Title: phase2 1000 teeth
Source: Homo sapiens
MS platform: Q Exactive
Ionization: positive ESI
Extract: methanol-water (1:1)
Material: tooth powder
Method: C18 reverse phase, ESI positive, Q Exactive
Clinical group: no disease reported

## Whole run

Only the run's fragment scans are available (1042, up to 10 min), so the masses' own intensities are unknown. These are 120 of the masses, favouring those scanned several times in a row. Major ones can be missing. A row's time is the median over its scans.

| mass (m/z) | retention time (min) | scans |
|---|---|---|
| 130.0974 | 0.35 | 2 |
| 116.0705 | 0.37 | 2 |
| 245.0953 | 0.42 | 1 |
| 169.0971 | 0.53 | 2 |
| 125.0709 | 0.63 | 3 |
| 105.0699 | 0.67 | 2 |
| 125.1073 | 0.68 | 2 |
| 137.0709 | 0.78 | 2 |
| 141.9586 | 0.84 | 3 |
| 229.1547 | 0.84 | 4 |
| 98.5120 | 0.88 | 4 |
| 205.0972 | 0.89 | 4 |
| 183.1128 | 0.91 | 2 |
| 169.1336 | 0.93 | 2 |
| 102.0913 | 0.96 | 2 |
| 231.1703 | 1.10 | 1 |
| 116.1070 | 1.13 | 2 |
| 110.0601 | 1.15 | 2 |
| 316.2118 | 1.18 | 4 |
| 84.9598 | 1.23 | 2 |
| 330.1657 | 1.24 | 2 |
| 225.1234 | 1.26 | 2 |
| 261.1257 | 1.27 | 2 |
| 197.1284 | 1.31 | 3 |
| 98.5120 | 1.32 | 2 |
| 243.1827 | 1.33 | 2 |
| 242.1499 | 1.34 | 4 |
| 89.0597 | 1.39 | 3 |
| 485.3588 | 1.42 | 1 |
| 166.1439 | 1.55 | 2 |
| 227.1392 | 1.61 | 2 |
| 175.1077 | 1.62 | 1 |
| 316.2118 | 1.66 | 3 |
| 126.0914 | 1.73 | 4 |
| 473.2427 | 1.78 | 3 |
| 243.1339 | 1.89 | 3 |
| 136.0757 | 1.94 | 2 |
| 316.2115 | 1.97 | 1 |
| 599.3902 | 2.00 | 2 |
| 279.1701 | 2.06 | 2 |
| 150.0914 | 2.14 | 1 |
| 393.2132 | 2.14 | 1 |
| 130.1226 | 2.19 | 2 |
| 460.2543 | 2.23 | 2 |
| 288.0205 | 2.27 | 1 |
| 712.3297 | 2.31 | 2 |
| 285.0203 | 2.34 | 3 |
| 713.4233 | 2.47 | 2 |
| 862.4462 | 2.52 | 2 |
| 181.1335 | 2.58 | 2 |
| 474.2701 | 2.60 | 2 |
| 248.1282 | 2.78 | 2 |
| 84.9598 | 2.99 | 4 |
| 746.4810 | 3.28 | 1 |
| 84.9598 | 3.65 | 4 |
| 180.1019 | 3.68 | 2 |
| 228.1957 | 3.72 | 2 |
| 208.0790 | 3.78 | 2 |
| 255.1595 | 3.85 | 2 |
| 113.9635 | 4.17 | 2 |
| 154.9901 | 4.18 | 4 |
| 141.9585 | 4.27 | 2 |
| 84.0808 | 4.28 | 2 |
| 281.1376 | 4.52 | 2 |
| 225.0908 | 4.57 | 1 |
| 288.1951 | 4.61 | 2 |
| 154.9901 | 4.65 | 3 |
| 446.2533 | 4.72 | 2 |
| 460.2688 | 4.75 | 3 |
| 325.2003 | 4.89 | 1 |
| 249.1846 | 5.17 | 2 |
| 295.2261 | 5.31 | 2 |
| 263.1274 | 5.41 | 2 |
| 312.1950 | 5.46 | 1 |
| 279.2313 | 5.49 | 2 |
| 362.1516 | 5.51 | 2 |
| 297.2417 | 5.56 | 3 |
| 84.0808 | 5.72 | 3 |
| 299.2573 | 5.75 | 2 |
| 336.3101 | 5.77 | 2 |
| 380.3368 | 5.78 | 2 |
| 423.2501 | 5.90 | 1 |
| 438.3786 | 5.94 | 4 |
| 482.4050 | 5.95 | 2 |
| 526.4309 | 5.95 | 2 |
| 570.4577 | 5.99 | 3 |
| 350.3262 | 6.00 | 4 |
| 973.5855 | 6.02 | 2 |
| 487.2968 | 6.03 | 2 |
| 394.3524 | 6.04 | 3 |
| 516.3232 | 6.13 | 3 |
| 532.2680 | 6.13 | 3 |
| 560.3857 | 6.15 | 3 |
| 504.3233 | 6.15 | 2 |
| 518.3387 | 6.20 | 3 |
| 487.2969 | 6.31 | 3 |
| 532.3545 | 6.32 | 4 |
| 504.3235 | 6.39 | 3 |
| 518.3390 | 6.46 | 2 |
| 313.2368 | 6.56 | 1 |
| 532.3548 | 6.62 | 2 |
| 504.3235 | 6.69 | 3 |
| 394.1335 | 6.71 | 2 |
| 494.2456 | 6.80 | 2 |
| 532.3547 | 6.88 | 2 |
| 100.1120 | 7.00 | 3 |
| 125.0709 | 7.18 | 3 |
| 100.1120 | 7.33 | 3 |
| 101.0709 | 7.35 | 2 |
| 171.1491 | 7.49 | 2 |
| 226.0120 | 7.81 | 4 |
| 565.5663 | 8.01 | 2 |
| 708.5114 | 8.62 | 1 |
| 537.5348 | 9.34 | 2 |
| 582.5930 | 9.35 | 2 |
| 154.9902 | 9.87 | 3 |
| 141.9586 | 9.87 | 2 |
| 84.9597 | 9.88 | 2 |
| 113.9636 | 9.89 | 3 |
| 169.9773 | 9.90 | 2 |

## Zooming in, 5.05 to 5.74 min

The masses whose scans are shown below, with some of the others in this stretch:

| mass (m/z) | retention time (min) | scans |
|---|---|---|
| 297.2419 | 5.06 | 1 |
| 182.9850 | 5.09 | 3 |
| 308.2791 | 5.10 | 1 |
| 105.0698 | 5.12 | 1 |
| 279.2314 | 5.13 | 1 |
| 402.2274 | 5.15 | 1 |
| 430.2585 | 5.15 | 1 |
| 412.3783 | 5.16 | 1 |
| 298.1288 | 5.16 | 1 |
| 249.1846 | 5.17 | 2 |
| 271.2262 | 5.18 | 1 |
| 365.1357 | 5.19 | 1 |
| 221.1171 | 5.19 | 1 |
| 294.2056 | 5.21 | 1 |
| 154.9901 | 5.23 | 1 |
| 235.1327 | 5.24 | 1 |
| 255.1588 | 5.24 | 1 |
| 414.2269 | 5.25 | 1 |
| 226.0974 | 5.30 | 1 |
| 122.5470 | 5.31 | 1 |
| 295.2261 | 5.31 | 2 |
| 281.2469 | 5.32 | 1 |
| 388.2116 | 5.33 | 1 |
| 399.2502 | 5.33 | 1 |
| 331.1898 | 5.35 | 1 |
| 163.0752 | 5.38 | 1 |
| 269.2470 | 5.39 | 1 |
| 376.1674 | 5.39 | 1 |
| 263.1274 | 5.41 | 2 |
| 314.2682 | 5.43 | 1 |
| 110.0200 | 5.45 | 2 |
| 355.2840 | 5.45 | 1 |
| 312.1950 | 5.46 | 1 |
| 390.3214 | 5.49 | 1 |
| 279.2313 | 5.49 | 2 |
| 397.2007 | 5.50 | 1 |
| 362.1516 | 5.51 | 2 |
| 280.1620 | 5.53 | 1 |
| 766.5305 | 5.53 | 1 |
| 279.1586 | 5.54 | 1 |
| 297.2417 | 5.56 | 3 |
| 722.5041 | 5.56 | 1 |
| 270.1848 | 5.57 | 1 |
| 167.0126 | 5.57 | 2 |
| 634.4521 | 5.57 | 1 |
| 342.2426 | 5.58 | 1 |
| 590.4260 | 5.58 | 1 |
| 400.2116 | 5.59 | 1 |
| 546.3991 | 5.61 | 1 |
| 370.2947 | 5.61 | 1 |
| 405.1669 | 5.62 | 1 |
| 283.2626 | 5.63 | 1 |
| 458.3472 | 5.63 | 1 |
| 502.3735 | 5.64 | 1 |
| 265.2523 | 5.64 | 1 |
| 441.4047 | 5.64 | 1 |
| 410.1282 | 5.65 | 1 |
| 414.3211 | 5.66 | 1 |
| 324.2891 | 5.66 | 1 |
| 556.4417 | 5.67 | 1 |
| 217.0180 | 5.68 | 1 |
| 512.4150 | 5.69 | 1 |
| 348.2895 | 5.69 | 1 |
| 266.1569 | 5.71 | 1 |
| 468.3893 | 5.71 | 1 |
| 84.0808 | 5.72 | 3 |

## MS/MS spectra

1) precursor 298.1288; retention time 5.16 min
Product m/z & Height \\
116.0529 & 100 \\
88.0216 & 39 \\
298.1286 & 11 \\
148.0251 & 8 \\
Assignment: Best ion formula, uncertain: C15H24NOS2+.
Assigned peaks:
- 298.1286 C15H24NOS2+ precursor
- 148.0251 C5H10NS2+ (C10H14O lost)
- 116.0529 C5H10NS+ (C10H14OS lost)
- 88.0216 C3H6NS+

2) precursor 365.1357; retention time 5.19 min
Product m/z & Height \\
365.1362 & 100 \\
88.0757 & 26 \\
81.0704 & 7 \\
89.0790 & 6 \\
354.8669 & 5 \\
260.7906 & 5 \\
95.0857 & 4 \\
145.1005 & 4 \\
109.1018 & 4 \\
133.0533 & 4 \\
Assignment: Best ion formula, uncertain: C20H22NaO5+. This scan alone may not settle the call.

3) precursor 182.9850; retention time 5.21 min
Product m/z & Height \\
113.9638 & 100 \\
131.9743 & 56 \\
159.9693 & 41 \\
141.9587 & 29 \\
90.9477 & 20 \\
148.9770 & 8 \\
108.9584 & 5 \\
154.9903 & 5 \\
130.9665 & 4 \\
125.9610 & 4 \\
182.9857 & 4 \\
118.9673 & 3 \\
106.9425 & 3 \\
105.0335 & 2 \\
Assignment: Reads as inorganic or metal-containing ion.

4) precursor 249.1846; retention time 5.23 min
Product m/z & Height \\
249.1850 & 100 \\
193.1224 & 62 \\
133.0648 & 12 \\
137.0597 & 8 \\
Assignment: Tentatively 3',5'-Bis(tert-butyl)-4'-hydroxyacetophenone, CC(=O)c1cc(C(C)(C)C)c(O)c(C(C)(C)C)c1 (C16H24O2, [M+H]+).
Assigned peaks:
- 249.1850 C16H25O2+ precursor
- 193.1224 C12H17O2+ (C4H8 lost)
- 137.0597 C8H9O2+ (C8H16 lost)
- 133.0648 C9H9O+ (C7H16O lost)
Structure candidates for C16H24O2 [M+H]+, most likely first:
- 3',5'-Bis(tert-butyl)-4'-hydroxyacetophenone, CC(=O)c1cc(C(C)(C)C)c(O)c(C(C)(C)C)c1, p=0.59
- 2,5-bis(3-methylbutyl)cyclohexa-2,5-diene-1,4-dione, CC(C)CCC1=CC(=O)C(CCC(C)C)=CC1=O, p=0.05
- 1-(3,5-dibutyl-4-hydroxyphenyl)ethanone, CCCCc1cc(C(C)=O)cc(CCCC)c1O, p=0.03
- something else, p=0.33

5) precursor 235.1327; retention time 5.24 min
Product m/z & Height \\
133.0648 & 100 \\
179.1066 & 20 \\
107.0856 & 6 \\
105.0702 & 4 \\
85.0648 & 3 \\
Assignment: C14H19O3+; most likely C14H18O3 as [M+H]+. No structure assigned.
Assigned peaks:
- 179.1066 C11H15O2+ (C3H4O lost)
- 133.0648 C9H9O+ (C5H10O2 lost)
- 107.0856 C8H11+ (C6H8O3 lost)

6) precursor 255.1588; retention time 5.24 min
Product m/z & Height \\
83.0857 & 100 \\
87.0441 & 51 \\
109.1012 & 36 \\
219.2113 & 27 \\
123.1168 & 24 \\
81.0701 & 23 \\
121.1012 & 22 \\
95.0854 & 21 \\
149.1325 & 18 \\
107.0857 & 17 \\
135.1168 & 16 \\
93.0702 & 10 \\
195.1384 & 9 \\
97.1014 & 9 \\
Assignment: C14H23O4+; most likely C14H22O4 as [M+H]+. No structure assigned.
Assigned peaks:
- 195.1384 C12H19O2+ (C2H4O2 lost)
- 149.1325 C11H17+ (C3H6O4 lost)
- 135.1168 C10H15+ (C4H8O4 lost)
- 123.1168 C9H15+ (C5H8O4 lost)
- 121.1012 C9H13+ (C5H10O4 lost)
- 109.1012 C8H13+ (C6H10O4 lost)
- 107.0857 C8H11+ (C6H12O4 lost)
- 97.1014 C7H13+ (C7H10O4 lost)
- 95.0854 C7H11+ (C7H12O4 lost)
- 93.0702 C7H9+ (C7H14O4 lost)
- 87.0441 C4H7O2+ (C10H16O2 lost)
- 83.0857 C6H11+ (C8H12O4 lost)
- 81.0701 C6H9+ (C8H14O4 lost)
Structure candidates for C14H22O4 [M+H]+, most likely first:
- 6-(2-methylprop-2-enoyloxy)hexyl 2-methylprop-2-enoate, C=C(C)C(=O)OCCCCCCOC(=O)C(=C)C, p=0.47
- 6-but-2-enoyloxyhexyl but-2-enoate, CC=CC(=O)OCCCCCCOC(=O)C=CC, p=0.13
- C=C(C)C(=O)OCCC(C)CCOC(=O)C(=C)C, p=0.04
- something else, p=0.36

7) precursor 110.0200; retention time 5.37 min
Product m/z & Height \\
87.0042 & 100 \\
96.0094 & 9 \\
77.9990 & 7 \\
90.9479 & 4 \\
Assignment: Reads as inorganic or metal-containing ion.

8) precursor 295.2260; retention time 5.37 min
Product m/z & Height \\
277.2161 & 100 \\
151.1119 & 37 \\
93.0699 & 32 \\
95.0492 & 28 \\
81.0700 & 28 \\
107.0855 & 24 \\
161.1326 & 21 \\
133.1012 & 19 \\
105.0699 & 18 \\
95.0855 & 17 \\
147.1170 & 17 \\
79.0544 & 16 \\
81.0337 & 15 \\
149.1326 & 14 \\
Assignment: Tentatively the lipid FA 18:3;O (C18H30O3, [M+H]+).
Assigned peaks:
- 277.2161 C18H29O2+ (H2O lost)
- 161.1326 C12H17+ (C6H14O3 lost)
- 151.1119 C10H15O+ (C8H16O2 lost)
- 149.1326 C11H17+ (C7H14O3 lost)
- 147.1170 C11H15+ (C7H16O3 lost)
- 133.1012 C10H13+ (C8H18O3 lost)
- 107.0855 C8H11+ (C10H20O3 lost)
- 105.0699 C8H9+ (C10H22O3 lost)
- 95.0855 C7H11+
- 95.0492 C6H7O+
- 93.0699 C7H9+
- 81.0700 C6H9+
- 81.0337 C5H5O+
- 79.0544 C6H7+

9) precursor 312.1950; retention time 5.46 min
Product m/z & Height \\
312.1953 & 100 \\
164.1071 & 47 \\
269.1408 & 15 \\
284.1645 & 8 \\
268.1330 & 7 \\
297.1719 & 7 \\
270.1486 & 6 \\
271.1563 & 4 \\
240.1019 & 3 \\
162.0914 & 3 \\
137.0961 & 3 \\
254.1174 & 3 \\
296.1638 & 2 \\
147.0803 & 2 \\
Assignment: Tentatively CC1=CC(=O)C(C(C)C)=CC1=Nc1cc(C(C)C)c(O)cc1C or a related isomer (C20H25NO2, [M+H]+).
Assigned peaks:
- 312.1953 C20H26NO2+ precursor
- 297.1719 C19H23NO2+•
- 296.1638 C19H22NO2+ (CH4 lost)
- 284.1645 C18H22NO2+ (C2H4 lost)
- 270.1486 C17H20NO2+ (C3H6 lost)
- 269.1408 C17H19NO2+•
- 268.1330 C17H18NO2+ (C3H8 lost)
- 254.1174 C16H16NO2+ (C4H10 lost)
- 240.1019 C15H14NO2+ (C5H12 lost)
- 164.1071 C10H14NO+ (C10H12O lost)
- 162.0914 C10H12NO+ (C10H14O lost)
- 147.0803 C10H11O+ (C10H15NO lost)
- 137.0961 C9H13O+ (C11H13NO lost)
Structure candidates for C20H25NO2 [M+H]+, most likely first:
- CC1=CC(=O)C(C(C)C)=CC1=Nc1cc(C(C)C)c(O)cc1C, p=0.41
- something else, p=0.59

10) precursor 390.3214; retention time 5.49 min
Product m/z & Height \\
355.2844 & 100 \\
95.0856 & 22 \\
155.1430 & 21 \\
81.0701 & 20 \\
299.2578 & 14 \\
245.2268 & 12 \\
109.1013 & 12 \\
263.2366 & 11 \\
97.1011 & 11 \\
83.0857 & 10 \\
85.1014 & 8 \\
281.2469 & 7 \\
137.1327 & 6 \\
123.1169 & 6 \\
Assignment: Probably MG 18:1;O, C21H40O5, as [M+NH4]+.
Assigned peaks:
- 355.2844 C21H39O4+ (H2O + NH3 lost)
- 299.2578 C18H35O3+ (C3H9NO2 lost)
- 281.2469 C18H33O2+
- 263.2366 C18H31O+
- 245.2268 C18H29+
- 155.1430 C10H19O+
- 137.1327 C10H17+
- 123.1169 C9H15+
- 109.1013 C8H13+
- 97.1011 C7H13+
- 95.0856 C7H11+
- 85.1014 C6H13+
- 83.0857 C6H11+
- 81.0701 C6H9+

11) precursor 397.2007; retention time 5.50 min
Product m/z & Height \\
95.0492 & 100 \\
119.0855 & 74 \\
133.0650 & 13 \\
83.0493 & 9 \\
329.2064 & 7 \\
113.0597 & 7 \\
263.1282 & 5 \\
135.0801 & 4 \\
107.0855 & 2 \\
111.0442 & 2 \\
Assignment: C24H29O5+; most likely C24H28O5 as [M+H]+. No structure assigned.
Assigned peaks:
- 263.1282 C15H19O4+ (C9H10O lost)
- 135.0801 C9H11O+
- 133.0650 C9H9O+
- 119.0855 C9H11+
- 113.0597 C6H9O2+
- 95.0492 C6H7O+
- 83.0493 C5H7O+

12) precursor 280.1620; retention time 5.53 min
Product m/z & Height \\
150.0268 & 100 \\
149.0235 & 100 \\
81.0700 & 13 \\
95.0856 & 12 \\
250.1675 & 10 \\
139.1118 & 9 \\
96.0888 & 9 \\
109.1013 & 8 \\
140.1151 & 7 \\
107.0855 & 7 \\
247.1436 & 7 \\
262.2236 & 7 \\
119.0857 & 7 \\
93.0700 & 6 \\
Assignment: C16H23O4+; most likely C16H22O4 as [M+H]+. No structure assigned. Class: Benzene and substituted derivatives. The selected precursor is its M+1 isotope peak.

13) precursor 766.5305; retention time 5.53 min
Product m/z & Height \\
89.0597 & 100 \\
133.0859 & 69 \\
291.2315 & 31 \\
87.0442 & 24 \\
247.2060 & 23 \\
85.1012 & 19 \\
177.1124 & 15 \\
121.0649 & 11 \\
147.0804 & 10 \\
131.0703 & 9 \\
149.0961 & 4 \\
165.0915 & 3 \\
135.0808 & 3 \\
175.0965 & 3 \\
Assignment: Tentatively CCCCCCCCCc1ccc(OCCOCCOCCOCCOCCOCCOCCOCCOCCOCCOCCOCCO)cc1 or a related isomer (C39H72O13, [M+NH4]+).
Assigned peaks:
- 291.2315 C19H31O2+
- 247.2060 C17H27O+
- 177.1124 C8H17O4+
- 147.0804 C10H11O+
- 133.0859 C6H13O3+
- 131.0703 C6H11O3+
- 121.0649 C8H9O+
- 89.0597 C4H9O2+
- 87.0442 C4H7O2+
- 85.1012 C6H13+
Structure candidates for C39H72O13 [M+NH4]+, most likely first:
- CCCCCCCCCc1ccc(OCCOCCOCCOCCOCCOCCOCCOCCOCCOCCOCCOCCO)cc1, p=0.33
- CCCCCCC(C)(C)c1ccc(OCCOCCOCCOCCOCCOCCOCCOCCOCCOCCOCCOCCO)cc1, p=0.04
- something else, p=0.63

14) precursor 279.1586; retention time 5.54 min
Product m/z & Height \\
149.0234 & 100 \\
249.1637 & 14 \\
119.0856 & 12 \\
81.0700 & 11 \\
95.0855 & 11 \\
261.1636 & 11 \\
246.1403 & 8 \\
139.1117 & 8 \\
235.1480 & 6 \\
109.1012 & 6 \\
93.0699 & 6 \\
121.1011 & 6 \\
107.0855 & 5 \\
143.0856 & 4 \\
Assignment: C16H23O4+; most likely C16H22O4 as [M+H]+. No structure assigned.
Assigned peaks:
- 149.0234 C8H5O3+ (C8H18O lost)
- 143.0856 C11H11+ (C5H12O4 lost)
- 139.1117 C9H15O+ (C7H8O3 lost)
- 121.1011 C9H13+ (C7H10O4 lost)
- 119.0856 C9H11+ (C7H12O4 lost)
- 109.1012 C8H13+ (C8H10O4 lost)
- 107.0855 C8H11+ (C8H12O4 lost)
- 95.0855 C7H11+ (C9H12O4 lost)
- 93.0699 C7H9+ (C9H14O4 lost)
- 81.0700 C6H9+ (C10H14O4 lost)

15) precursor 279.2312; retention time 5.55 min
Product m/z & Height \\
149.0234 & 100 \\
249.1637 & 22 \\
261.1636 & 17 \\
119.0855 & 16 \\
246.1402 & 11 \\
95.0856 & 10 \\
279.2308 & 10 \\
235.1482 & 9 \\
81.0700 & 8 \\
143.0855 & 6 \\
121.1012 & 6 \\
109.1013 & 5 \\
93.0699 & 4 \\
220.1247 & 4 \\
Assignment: The ion is C18H31O2+. Some main peaks are unassigned, so the spectrum may be mixed.

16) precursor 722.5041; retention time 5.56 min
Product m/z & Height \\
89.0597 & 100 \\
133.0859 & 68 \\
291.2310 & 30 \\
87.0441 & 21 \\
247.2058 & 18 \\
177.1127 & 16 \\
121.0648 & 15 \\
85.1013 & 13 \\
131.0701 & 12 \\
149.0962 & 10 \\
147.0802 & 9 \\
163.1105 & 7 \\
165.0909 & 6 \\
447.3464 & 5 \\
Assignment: Tentatively CCCCCCCCCc1ccc(OCCOCCOCCOCCOCCOCCOCCOCCOCCOCCOCCO)cc1 or a related isomer (C37H68O12, [M+NH4]+). Class: Phenol ethers.
Assigned peaks:
- 291.2310 C19H31O2+
- 247.2058 C17H27O+
- 177.1127 C8H17O4+
- 165.0909 C10H13O2+
- 149.0962 C10H13O+
- 147.0802 C10H11O+
- 133.0859 C6H13O3+
- 131.0701 C6H11O3+
- 121.0648 C8H9O+
- 89.0597 C4H9O2+
- 87.0441 C4H7O2+
- 85.1013 C6H13+
Structure candidates for C37H68O12 [M+NH4]+, most likely first:
- CCCCCCCCCc1ccc(OCCOCCOCCOCCOCCOCCOCCOCCOCCOCCOCCO)cc1, p=0.37
- CCCCCCC(C)(C)c1ccc(OCCOCCOCCOCCOCCOCCOCCOCCOCCOCCOCCO)cc1, p=0.11
- CCC(C)CCC(CC)c1ccc(OCCOCCOCCOCCOCCOCCOCCOCCOCCOCCOCCO)cc1, p=0.06
- something else, p=0.46

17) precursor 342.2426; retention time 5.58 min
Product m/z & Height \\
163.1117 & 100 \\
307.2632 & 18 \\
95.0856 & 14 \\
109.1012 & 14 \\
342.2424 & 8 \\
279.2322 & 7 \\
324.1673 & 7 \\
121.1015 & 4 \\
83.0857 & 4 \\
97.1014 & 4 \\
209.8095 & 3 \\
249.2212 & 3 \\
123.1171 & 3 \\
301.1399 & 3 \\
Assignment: Best ion formula, uncertain: C22H32NO2+.
Assigned peaks:
- 342.2424 C22H32NO2+ precursor
- 163.1117 C11H15O+ (C11H17NO lost)
- 121.1015 C9H13+
- 109.1012 C8H13+
- 95.0856 C7H11+
- 83.0857 C6H11+

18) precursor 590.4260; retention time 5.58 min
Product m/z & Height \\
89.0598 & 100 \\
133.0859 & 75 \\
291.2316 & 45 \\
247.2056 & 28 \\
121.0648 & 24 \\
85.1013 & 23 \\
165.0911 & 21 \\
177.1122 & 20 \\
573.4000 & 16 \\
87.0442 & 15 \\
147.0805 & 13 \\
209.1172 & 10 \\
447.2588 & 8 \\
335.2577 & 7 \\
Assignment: Tentatively CCCCCCCCCc1ccc(OCCOCCOCCOCCOCCOCCOCCOCCO)cc1 or a related isomer (C31H56O9, [M+NH4]+). Class: Phenol ethers.
Assigned peaks:
- 573.4000 C31H57O9+ (NH3 lost)
- 447.2588 C22H39O9+ (C9H21N lost)
- 291.2316 C19H31O2+
- 247.2056 C17H27O+
- 209.1172 C12H17O3+
- 165.0911 C10H13O2+
- 147.0805 C10H11O+
- 121.0648 C8H9O+
- 87.0442 C4H7O2+
- 85.1013 C6H13+
Structure candidates for C31H56O9 [M+NH4]+, most likely first:
- CCCCCCCCCc1ccc(OCCOCCOCCOCCOCCOCCOCCOCCO)cc1, p=0.30
- CCCCCCC(C)(C)c1ccc(OCCOCCOCCOCCOCCOCCOCCOCCO)cc1, p=0.20
- something else, p=0.50

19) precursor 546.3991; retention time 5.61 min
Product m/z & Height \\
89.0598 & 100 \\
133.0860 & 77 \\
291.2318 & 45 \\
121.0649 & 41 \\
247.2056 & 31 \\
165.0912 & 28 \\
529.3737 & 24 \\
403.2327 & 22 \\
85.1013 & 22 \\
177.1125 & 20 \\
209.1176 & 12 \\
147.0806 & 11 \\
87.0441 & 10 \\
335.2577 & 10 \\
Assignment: Tentatively CCCCCCCCCc1ccc(OCCOCCOCCOCCOCCOCCOCCO)cc1 or a related isomer (C29H52O8, [M+NH4]+).
Assigned peaks:
- 529.3737 C29H53O8+ (NH3 lost)
- 403.2327 C20H35O8+ (C9H21N lost)
- 291.2318 C19H31O2+
- 247.2056 C17H27O+
- 209.1176 C12H17O3+
- 165.0912 C10H13O2+
- 147.0806 C10H11O+
- 121.0649 C8H9O+
- 87.0441 C4H7O2+
- 85.1013 C6H13+
Structure candidates for C29H52O8 [M+NH4]+, most likely first:
- CCCCCCCCCc1ccc(OCCOCCOCCOCCOCCOCCOCCO)cc1, p=0.22
- CCCCCCC(C)(C)c1ccc(OCCOCCOCCOCCOCCOCCOCCO)cc1, p=0.18
- something else, p=0.60

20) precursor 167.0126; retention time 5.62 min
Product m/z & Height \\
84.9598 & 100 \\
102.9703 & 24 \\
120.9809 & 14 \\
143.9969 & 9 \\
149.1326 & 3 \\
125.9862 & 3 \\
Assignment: Reads as inorganic or metal-containing ion.

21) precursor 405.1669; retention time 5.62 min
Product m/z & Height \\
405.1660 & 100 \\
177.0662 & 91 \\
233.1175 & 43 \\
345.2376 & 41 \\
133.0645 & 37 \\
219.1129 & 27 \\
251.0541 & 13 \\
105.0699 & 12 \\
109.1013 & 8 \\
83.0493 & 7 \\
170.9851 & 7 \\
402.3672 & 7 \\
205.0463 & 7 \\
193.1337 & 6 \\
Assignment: Best ion formula, uncertain: C23H26NaO5+. This scan alone may not settle the call.

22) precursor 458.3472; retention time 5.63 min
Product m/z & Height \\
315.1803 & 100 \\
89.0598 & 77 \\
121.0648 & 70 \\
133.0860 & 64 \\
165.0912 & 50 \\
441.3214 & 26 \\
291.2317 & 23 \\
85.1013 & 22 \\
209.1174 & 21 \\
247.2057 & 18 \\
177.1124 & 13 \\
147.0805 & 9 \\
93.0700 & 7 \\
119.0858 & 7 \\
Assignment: C25H48NO6+; most likely C25H44O6 as [M+NH4]+. No structure assigned.
Assigned peaks:
- 441.3214 C25H45O6+ (NH3 lost)
- 315.1803 C16H27O6+ (C9H21N lost)
- 247.2057 C17H27O+
- 209.1174 C12H17O3+
- 165.0912 C10H13O2+
- 147.0805 C10H11O+
- 121.0648 C8H9O+
- 119.0858 C9H11+
- 93.0700 C7H9+
- 85.1013 C6H13+
Structure candidates for C25H44O6 [M+NH4]+, most likely first:
- CCCCCCC(C)(C)c1ccc(OCCOCCOCCOCCOCCO)cc1, p=0.28
- CCCCCCCCCc1ccc(OCCOCCOCCOCCOCCO)cc1, p=0.14
- something else, p=0.58

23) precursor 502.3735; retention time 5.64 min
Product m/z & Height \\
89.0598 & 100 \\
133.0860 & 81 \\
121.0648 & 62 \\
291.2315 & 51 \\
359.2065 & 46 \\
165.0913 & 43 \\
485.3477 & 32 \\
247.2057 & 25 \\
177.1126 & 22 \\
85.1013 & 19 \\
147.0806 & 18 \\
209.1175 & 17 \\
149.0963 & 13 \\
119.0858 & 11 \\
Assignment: C27H52NO7+; most likely C27H48O7 as [M+NH4]+. No structure assigned. Class: Benzene and substituted derivatives.
Assigned peaks:
- 485.3477 C27H49O7+ (NH3 lost)
- 359.2065 C18H31O7+ (C9H21N lost)
- 247.2057 C17H27O+
- 209.1175 C12H17O3+
- 165.0913 C10H13O2+
- 149.0963 C10H13O+
- 147.0806 C10H11O+
- 121.0648 C8H9O+
- 119.0858 C9H11+
- 85.1013 C6H13+
Structure candidates for C27H48O7 [M+NH4]+, most likely first:
- CCCCCCC(C)(C)c1ccc(OCCOCCOCCOCCOCCOCCO)cc1, p=0.21
- CCCCCCCCCc1ccc(OCCOCCOCCOCCOCCOCCO)cc1, p=0.14
- something else, p=0.65

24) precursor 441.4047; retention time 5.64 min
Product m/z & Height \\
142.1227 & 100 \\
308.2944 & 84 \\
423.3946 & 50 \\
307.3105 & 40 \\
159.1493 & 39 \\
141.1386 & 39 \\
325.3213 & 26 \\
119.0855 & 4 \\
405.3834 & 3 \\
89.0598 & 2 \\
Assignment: Tentatively N-[2-(hexanoylamino)ethyl]-12-hydroxyoctadecanamide, CCCCCCC(O)CCCCCCCCCCC(=O)NCCNC(=O)CCCCC or a related isomer (C26H52N2O3, [M+H]+).
Assigned peaks:
- 423.3946 C26H51N2O2+ (H2O lost)
- 325.3213 C20H41N2O+ (C6H12O2 lost)
- 308.2944 C20H38NO+ (C6H15NO2 lost)
- 307.3105 C20H39N2+ (C6H14O3 lost)
- 159.1493 C8H19N2O+
- 142.1227 C8H16NO+
- 141.1386 C8H17N2+
- 119.0855 C9H11+

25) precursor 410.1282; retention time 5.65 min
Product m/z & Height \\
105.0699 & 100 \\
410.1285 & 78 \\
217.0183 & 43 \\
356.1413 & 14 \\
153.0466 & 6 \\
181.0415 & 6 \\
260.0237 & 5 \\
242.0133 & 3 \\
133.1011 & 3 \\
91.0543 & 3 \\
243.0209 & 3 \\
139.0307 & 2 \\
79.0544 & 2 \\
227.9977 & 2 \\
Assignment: C21H26Cl2NO3+; most likely C21H25Cl2NO3 as [M+H]+. No structure assigned.
Assigned peaks:
- 410.1285 C21H26Cl2NO3+ precursor
- 356.1413 C21H23ClNO2+
- 260.0237 C11H12Cl2NO2+ (C10H14O lost)
- 217.0183 C10H11Cl2O+ (C11H15NO2 lost)
- 181.0415 C10H10ClO+
- 153.0466 C9H10Cl+
- 105.0699 C8H9+

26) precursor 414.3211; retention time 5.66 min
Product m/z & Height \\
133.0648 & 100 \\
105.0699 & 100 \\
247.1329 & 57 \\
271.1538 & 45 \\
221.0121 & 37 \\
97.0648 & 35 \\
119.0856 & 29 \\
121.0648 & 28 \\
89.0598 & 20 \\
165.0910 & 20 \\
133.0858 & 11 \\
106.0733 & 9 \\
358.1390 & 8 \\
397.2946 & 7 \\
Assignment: C23H44NO5+; most likely C23H40O5 as [M+NH4]+. No structure assigned.
Assigned peaks:
- 397.2946 C23H41O5+ (NH3 lost)
- 271.1538 C14H23O5+ (C9H21N lost)
- 165.0910 C10H13O2+
- 133.0648 C9H9O+
- 121.0648 C8H9O+
- 119.0856 C9H11+
- 105.0699 C8H9+
- 97.0648 C6H9O+
Structure candidates for C23H40O5 [M+NH4]+, most likely first:
- nonoxynol 4, CCCCCCCCCc1ccc(OCCOCCOCCOCCO)cc1, p=0.28
- CCCCCCC(C)(C)c1ccc(OCCOCCOCCOCCO)cc1, p=0.24
- something else, p=0.48

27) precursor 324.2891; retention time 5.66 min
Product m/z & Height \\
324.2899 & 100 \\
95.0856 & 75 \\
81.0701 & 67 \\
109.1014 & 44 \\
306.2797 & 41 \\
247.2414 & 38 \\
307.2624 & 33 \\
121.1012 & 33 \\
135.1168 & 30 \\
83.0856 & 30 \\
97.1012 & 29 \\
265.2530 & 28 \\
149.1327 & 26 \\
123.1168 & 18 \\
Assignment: C20H38NO2+; most likely C20H37NO2 as [M+H]+. No structure assigned.
Assigned peaks:
- 324.2899 C20H38NO2+ precursor
- 307.2624 C20H35O2+ (NH3 lost)
- 306.2797 C20H36NO+ (H2O lost)
- 265.2530 C18H33O+ (C2H5NO lost)
- 247.2414 C18H31+ (C2H7NO2 lost)
- 149.1327 C11H17+ (C9H21NO2 lost)
- 135.1168 C10H15+ (C10H23NO2 lost)
- 123.1168 C9H15+
- 121.1012 C9H13+
- 109.1014 C8H13+
- 97.1012 C7H13+
- 95.0856 C7H11+
- 83.0856 C6H11+
- 81.0701 C6H9+

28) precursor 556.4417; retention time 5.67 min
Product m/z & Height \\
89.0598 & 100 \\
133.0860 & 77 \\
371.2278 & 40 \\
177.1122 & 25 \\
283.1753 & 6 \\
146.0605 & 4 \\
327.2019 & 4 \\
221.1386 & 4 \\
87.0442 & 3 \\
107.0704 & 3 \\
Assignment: [M+NH4]+ of C28H58O9; probably Octaethylene glycol monododecyl ether, CCCCCCCCCCCCOCCOCCOCCOCCOCCOCCOCCOCCO or a near isomer. Class: Organooxygen compounds.
Assigned peaks:
- 371.2278 C16H35O9+ (C12H27N lost)
- 327.2019 C14H31O8+
- 283.1753 C12H27O7+
- 177.1122 C8H17O4+
- 133.0860 C6H13O3+
- 89.0598 C4H9O2+

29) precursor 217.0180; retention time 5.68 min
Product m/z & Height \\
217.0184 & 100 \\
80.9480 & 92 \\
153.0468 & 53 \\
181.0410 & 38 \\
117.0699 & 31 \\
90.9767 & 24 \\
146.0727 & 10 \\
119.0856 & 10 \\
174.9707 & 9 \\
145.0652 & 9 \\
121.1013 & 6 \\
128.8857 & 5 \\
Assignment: Best ion formula, uncertain: C10H11Cl2O+.
Assigned peaks:
- 217.0184 C10H11Cl2O+ precursor
- 181.0410 C10H10ClO+ (HCl lost)
- 174.9707 C7H5Cl2O+ (C3H6 lost)
- 153.0468 C9H10Cl+ (CHClO lost)
- 119.0856 C9H11+ (CCl2O lost)
- 117.0699 C9H9+ (CH2Cl2O lost)

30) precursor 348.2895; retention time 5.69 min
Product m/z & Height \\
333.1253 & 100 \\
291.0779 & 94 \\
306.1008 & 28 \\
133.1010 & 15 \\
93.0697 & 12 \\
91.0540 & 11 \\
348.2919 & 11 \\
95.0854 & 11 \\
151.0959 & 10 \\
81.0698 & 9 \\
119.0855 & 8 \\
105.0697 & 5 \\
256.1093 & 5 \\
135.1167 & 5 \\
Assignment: The ion is C22H38NO2+. This scan alone may not settle the call. Some main peaks are unassigned, so the spectrum may be mixed.

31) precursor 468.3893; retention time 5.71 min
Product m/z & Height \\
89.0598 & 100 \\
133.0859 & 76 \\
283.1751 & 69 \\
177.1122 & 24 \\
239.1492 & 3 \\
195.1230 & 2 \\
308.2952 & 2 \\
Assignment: C24H54NO7+; most likely C24H50O7 as [M+NH4]+. No structure assigned.
Assigned peaks:
- 283.1751 C12H27O7+ (C12H27N lost)
Structure candidates for C24H50O7 [M+NH4]+, most likely first:
- Hexaethylene glycol monododecyl ether, CCCCCCCCCCCCOCCOCCOCCOCCOCCOCCO, p=0.38
- CCCCCCCCCCC(C)OCCOCCOCCOCCOCCOCCO (in silico), p=0.05
- something else, p=0.57

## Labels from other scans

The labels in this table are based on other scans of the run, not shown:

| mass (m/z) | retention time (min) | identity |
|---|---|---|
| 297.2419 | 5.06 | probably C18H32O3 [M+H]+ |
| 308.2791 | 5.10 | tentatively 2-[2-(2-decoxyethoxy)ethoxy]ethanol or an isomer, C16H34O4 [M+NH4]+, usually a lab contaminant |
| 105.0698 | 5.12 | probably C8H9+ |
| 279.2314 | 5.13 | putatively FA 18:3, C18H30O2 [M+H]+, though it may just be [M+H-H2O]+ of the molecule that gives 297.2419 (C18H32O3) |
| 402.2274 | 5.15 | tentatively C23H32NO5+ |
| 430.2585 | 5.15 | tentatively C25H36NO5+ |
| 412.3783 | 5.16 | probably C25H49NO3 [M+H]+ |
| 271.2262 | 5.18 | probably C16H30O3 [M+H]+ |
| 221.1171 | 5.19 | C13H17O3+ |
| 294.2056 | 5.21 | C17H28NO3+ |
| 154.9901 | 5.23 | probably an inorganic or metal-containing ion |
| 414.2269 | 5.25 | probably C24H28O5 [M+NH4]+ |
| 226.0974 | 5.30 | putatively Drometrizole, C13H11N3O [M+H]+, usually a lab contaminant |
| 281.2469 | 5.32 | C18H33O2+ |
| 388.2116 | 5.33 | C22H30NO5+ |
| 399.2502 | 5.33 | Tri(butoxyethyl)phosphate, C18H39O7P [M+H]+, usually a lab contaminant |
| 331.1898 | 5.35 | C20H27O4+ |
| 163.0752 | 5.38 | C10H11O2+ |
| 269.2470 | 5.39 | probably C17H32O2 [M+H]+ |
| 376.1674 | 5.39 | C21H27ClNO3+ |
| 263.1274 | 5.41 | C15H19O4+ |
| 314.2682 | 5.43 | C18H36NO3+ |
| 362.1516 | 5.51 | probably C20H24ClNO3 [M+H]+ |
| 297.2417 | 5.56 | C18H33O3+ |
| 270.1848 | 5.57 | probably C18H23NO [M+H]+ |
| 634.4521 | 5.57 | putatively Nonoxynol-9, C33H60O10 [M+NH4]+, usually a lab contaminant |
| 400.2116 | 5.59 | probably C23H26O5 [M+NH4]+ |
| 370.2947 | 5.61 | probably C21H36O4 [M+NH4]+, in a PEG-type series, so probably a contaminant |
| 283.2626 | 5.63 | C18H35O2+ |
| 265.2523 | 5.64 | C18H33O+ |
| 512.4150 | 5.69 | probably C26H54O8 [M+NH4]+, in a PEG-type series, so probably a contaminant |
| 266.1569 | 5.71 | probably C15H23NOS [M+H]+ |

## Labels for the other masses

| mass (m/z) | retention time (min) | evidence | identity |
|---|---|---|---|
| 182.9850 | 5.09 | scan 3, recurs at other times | probably an inorganic or metal-containing ion (perhaps background, or a peak's tail) |
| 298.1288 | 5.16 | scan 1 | tentatively C15H24NOS2+ |
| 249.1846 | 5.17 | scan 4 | tentatively 3',5'-Bis(tert-butyl)-4'-hydroxyacetophenone, C16H24O2 [M+H]+, usually a lab contaminant |
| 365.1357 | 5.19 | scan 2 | tentatively C20H22NaO5+ |
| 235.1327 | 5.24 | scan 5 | probably C14H18O3 [M+H]+ |
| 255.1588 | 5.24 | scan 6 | probably C14H22O4 [M+H]+ |
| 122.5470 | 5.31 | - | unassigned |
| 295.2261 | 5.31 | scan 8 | tentatively FA 18:3;O, C18H30O3 [M+H]+ |
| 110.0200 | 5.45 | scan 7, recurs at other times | probably an inorganic or metal-containing ion (perhaps background, or a peak's tail) |
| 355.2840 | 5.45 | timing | probably [M+H-H2O]+ of the molecule that gives 390.3214 (likely MG 18:1;O) |
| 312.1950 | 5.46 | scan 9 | tentatively CC1=CC(=O)C(C(C)C)=CC1=Nc1cc(C(C)C)c(O)cc1C or an isomer, C20H25NO2 [M+H]+ |
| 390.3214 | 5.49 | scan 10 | likely MG 18:1;O, C21H40O5 [M+NH4]+ |
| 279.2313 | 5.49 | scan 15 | probably C18H31O2+ (the spectrum may be mixed) |
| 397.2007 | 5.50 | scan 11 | probably C24H28O5 [M+H]+ |
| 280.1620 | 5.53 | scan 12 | perhaps an isotope peak of C16H23O4+ |
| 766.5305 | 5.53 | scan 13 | tentatively CCCCCCCCCc1ccc(OCCOCCOCCOCCOCCOCCOCCOCCOCCOCCOCCOCCO)cc1 or an isomer, C39H72O13 [M+NH4]+, usually a lab contaminant |
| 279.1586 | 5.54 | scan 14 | probably C16H22O4 [M+H]+ |
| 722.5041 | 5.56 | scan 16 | tentatively CCCCCCCCCc1ccc(OCCOCCOCCOCCOCCOCCOCCOCCOCCOCCOCCO)cc1 or an isomer, C37H68O12 [M+NH4]+, usually a lab contaminant |
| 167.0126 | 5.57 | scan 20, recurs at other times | probably an inorganic or metal-containing ion (perhaps background, or a peak's tail) |
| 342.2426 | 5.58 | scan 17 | tentatively C22H32NO2+ |
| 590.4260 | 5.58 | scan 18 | tentatively CCCCCCCCCc1ccc(OCCOCCOCCOCCOCCOCCOCCOCCO)cc1 or an isomer, C31H56O9 [M+NH4]+, usually a lab contaminant |
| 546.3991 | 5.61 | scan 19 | tentatively CCCCCCCCCc1ccc(OCCOCCOCCOCCOCCOCCOCCO)cc1 or an isomer, C29H52O8 [M+NH4]+, usually a lab contaminant |
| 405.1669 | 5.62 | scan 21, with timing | probably [M+Na]+ of the molecule that gives 400.2116 (C23H26O5) |
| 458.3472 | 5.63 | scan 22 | probably C25H44O6 [M+NH4]+, in a PEG-type series, so probably a contaminant |
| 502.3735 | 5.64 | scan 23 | probably C27H48O7 [M+NH4]+, in a PEG-type series, so probably a contaminant |
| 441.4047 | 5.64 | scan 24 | tentatively N-[2-(hexanoylamino)ethyl]-12-hydroxyoctadecanamide or an isomer, C26H52N2O3 [M+H]+ |
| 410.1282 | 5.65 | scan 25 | probably C21H25Cl2NO3 [M+H]+ |
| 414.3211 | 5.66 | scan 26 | probably C23H40O5 [M+NH4]+, in a PEG-type series, so probably a contaminant |
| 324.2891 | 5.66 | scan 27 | probably C20H37NO2 [M+H]+ |
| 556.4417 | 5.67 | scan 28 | likely Octaethylene glycol monododecyl ether or an isomer, C28H58O9 [M+NH4]+, usually a lab contaminant |
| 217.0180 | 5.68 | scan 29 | tentatively C10H11Cl2O+ |
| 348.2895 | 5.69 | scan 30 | probably C22H38NO2+ (the spectrum may be mixed) |
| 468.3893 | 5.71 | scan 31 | probably C24H50O7 [M+NH4]+, in a PEG-type series, so probably a contaminant |
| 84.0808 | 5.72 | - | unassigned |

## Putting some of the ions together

- At 5.49 min, 2 masses probably come from one molecule, likely MG 18:1;O (C21H40O5): 390.3214 [M+NH4]+ and 355.2840 [M+H-H2O]+.
- At 5.59 min, 2 masses probably come from one molecule, C23H26O5: 400.2116 [M+NH4]+ and 405.1669 [M+Na]+.